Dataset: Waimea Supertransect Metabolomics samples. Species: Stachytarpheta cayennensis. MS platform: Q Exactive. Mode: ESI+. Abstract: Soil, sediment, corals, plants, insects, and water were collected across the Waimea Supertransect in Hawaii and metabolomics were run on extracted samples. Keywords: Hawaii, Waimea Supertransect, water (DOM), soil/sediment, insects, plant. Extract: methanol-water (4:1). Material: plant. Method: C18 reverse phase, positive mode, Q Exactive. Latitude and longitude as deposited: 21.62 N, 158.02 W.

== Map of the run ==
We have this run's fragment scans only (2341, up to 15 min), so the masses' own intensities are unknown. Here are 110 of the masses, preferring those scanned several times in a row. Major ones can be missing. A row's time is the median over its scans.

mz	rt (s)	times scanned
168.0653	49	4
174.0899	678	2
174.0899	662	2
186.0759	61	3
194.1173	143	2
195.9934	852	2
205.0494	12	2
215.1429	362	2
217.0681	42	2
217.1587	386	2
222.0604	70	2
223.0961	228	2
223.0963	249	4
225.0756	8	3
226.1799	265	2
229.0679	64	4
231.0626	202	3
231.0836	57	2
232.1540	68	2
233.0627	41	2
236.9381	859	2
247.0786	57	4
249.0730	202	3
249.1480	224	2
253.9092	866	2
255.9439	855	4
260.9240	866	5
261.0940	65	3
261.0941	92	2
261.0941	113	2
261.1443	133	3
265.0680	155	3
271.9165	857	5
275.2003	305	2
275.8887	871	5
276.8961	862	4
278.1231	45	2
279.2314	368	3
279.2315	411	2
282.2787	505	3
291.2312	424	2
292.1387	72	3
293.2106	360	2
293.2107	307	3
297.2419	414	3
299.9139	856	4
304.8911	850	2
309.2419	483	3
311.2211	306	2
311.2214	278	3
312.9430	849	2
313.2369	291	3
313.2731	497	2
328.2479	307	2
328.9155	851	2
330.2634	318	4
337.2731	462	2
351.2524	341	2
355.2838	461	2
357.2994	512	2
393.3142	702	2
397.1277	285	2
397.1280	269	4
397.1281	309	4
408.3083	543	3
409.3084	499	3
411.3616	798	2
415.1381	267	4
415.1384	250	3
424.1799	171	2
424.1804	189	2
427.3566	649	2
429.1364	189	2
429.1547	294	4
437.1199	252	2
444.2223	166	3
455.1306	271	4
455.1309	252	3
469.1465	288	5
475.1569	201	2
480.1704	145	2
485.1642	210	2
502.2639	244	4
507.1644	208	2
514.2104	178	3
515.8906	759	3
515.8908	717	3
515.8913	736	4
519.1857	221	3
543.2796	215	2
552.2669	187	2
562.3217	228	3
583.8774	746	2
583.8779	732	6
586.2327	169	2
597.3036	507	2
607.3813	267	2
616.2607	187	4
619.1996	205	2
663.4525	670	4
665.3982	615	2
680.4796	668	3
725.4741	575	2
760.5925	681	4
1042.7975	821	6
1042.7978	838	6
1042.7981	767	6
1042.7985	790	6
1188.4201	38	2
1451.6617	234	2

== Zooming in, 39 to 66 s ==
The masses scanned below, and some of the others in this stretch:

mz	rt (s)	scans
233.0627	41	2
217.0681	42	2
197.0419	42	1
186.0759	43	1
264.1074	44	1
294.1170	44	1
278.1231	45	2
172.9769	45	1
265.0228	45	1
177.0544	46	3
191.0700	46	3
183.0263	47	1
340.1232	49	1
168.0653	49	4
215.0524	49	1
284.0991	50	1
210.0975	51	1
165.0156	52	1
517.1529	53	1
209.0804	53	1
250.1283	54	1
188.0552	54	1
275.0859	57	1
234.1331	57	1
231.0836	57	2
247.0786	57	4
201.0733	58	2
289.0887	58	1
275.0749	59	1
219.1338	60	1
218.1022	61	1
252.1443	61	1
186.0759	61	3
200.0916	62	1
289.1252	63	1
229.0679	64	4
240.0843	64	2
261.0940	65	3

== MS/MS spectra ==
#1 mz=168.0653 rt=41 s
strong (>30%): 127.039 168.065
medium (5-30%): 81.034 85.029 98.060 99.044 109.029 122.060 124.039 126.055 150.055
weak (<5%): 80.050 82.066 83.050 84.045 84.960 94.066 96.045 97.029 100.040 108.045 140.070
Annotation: Composition C8H10NO3+; not identified further. (p = 0.99)

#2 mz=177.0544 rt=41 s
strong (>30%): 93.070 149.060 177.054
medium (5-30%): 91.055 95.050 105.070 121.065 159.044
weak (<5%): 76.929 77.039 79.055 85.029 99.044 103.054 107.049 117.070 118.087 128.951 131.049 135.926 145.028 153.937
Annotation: Assigned ions: 149.060 C9H9O2+, 121.065 C8H9O+, 93.070 C7H9+, 91.055 C7H7+. Composition C10H9O3+; not identified further. (p = 1.00) Class: Benzofurans.

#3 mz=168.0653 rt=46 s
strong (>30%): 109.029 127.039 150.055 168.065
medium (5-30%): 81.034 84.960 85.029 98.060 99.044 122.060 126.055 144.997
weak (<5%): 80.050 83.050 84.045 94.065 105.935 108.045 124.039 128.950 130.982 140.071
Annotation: Composition C8H10NO3+; not identified further. (p = 0.99)

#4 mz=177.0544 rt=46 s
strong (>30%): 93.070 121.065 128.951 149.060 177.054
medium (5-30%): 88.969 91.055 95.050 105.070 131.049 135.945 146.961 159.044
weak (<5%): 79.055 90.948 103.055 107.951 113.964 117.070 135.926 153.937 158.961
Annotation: Neutral losses: CO to 149.060, C3H2O3 to 91.055. Fragments: 149.060 C9H9O2+, 93.070 C7H9+. Ion formula probably C10H9O3+. (p = 0.72)

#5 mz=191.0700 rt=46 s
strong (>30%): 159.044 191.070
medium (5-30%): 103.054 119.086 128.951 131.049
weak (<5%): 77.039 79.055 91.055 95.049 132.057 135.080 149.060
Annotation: Composition C11H11O3+; not identified further. (p = 1.00)

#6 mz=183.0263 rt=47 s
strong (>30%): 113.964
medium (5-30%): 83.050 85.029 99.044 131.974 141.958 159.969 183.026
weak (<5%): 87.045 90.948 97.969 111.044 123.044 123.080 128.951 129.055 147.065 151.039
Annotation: Composition C6H8NaO5+; not identified further. This ion alone may not settle the call. Much of the strong signal is not assigned to this ion.

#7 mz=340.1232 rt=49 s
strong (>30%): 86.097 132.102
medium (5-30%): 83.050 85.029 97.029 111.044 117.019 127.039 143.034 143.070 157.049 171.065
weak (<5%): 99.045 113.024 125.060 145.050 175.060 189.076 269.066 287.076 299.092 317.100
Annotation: Ion formula probably C12H22NO10+. (p = 0.53)

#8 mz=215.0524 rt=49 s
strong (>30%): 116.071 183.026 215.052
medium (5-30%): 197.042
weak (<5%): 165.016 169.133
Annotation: C7H12NaO6+; most likely C7H12O6 as [M+Na]+. No structure assigned. (p = 0.98)

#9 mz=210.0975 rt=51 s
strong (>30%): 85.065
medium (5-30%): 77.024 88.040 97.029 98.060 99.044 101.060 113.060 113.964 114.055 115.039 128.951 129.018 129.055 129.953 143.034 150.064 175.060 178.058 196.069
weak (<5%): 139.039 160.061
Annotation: Appears at about the same time as scan 8, and together they fit one molecule, C7H12O6, as [M+Na]+ there and [M+NH4]+ here. The ion is then C7H16NO6+.

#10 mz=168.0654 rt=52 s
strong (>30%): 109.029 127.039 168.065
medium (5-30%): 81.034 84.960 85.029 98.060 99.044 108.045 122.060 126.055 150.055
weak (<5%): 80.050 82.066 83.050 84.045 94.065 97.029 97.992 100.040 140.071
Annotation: Composition C8H10NO3+; not identified further. (p = 0.99)

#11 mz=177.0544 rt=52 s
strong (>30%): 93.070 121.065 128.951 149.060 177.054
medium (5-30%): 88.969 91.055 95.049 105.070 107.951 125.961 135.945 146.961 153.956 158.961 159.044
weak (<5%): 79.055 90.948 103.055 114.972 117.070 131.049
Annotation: Neutral losses: CO to 149.060, C3H2O3 to 91.055. Peaks explained: 149.060 C9H9O2+, 93.070 C7H9+. Ion formula probably C10H9O3+. (p = 0.72)

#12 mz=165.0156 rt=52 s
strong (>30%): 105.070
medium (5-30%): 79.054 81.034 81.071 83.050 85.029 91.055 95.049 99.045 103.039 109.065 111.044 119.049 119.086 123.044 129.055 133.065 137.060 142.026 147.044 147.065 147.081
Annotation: Composition C6H6NaO4+; not identified further. Possibly formed in the source. Much of the strong signal is not assigned to this ion.

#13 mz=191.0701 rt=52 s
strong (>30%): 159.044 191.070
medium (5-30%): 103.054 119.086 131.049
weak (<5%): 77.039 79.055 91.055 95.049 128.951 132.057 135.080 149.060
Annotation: Composition C11H11O3+; not identified further. (p = 1.00)

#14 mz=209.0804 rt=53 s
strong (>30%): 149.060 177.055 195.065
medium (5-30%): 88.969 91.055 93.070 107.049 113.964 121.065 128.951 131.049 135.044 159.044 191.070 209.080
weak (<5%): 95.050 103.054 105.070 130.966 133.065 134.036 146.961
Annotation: Assigned ions: 195.065 C10H11O4+, 177.055 C10H9O3+, 149.060 C9H9O2+, 121.065 C8H9O+. Composition C11H13O4+; not identified further. (p = 1.00)

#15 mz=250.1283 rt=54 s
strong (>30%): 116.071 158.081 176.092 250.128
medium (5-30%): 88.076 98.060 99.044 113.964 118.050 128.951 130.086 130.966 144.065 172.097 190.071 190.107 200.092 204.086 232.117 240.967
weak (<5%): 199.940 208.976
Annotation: C10H20NO6+; most likely C10H19NO6 as [M+H]+. No structure assigned. (p = 0.93) Class: Carboxylic acids and derivatives.

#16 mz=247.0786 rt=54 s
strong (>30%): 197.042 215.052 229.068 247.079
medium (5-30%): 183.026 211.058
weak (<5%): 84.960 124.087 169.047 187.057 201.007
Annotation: Neutral losses: H2O to 229.068, CH4O to 215.052. C8H16NaO7+; most likely C8H16O7 as [M+Na]+. No structure assigned. (p = 0.82)

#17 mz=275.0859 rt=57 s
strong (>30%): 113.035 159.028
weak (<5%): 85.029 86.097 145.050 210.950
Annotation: Neutral losses: C6H10O5 to 113.035. Small ions: 113.035 C4H5N2O2+. No confident formula. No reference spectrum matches.

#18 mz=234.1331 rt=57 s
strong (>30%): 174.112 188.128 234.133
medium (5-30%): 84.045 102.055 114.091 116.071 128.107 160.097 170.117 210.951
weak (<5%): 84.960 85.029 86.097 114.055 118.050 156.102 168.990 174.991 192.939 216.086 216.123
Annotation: C10H20NO5+; most likely C10H19NO5 as [M+H]+. No structure assigned. (p = 1.00). Class: Carboxylic acids and derivatives.
Chance of each structure for C10H19NO5 [M+H]+: CC(C)CC(NC(C(=O)O)C(C)O)C(=O)O, p=0.26; O=C(O)CCC(NCCCCCO)C(=O)O (in silico), p=0.05; CCC(C)C(NC(C(=O)O)C(C)O)C(=O)O (in silico), p=0.03; other, p=0.66

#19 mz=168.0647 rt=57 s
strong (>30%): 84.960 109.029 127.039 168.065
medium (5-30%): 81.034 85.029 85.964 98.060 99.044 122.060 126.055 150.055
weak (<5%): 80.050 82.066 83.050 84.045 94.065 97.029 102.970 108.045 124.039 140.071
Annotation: Assigned ions: 150.055 C8H8NO2+, 127.039 C6H7O3+, 109.029 C6H5O2+, 81.034 C5H5O+. Composition C8H10NO3+; not identified further. (p = 0.99)

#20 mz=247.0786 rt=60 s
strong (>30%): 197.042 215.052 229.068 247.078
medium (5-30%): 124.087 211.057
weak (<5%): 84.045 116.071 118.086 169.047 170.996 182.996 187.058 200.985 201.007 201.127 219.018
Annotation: Neutral losses: H2O to 229.068, CH4O to 215.052. C8H16NaO7+; most likely C8H16O7 as [M+Na]+. No structure assigned. (p = 0.81)

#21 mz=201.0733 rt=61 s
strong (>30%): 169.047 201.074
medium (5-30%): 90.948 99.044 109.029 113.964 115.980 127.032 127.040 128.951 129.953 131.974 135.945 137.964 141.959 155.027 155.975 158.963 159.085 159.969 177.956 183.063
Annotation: Neutral losses: H2O to 183.063, CH4O to 169.047. Ion formula probably C7H14NaO5+.

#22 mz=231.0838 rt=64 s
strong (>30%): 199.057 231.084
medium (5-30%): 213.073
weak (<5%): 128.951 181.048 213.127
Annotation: Neutral losses: H2O to 213.073, CH4O to 199.057. Assigned ions: 213.073 C8H14NaO5+, 199.057 C7H12NaO5+. Ion formula probably C8H16NaO6+. (p = 0.54)

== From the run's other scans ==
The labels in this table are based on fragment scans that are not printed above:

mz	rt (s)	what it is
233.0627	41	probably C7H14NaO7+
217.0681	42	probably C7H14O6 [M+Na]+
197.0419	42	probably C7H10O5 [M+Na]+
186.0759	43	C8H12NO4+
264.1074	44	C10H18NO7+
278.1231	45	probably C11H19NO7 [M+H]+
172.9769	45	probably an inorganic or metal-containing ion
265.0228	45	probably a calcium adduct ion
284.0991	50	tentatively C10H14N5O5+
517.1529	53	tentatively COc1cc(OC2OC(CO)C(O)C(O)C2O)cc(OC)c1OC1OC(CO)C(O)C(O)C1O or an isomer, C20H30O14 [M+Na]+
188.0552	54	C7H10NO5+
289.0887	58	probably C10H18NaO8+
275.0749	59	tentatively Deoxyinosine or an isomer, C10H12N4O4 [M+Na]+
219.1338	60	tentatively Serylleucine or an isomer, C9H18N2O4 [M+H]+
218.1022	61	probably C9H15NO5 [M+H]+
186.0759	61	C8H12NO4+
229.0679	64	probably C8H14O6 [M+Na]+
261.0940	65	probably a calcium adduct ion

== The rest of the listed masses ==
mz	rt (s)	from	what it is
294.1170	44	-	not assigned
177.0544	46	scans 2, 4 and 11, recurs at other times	C10H9O3+ (perhaps background, or a peak's tail)
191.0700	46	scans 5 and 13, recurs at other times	C11H11O3+ (perhaps background, or a peak's tail)
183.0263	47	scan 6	probably C6H8NaO5+ (the spectrum may be mixed)
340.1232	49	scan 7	tentatively C12H22NO10+
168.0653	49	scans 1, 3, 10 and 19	C8H10NO3+
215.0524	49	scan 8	probably C7H12O6 [M+Na]+
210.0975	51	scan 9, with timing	probably [M+NH4]+ of the molecule that gives 215.0524 (C7H12O6)
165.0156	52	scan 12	probably C6H6NaO4+ (the spectrum may be mixed)
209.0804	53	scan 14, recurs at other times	C11H13O4+ (perhaps background, or a peak's tail)
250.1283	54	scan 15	probably C10H19NO6 [M+H]+
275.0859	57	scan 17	not assigned
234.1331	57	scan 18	probably C10H19NO5 [M+H]+
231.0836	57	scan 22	tentatively C8H16NaO6+
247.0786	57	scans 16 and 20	probably C8H16O7 [M+Na]+
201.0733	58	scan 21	tentatively C7H14NaO5+
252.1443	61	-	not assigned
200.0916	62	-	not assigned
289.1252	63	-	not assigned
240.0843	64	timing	probably [M+Na]+ of the molecule that gives 218.1022 (C9H15NO5)

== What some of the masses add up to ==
- At 49 s, 2 masses probably come from one molecule, C7H12O6: 215.0524 [M+Na]+ and 210.0975 [M+NH4]+.
- At 61 s, 2 masses probably come from one molecule, C9H15NO5: 218.1022 [M+H]+ and 240.0843 [M+Na]+.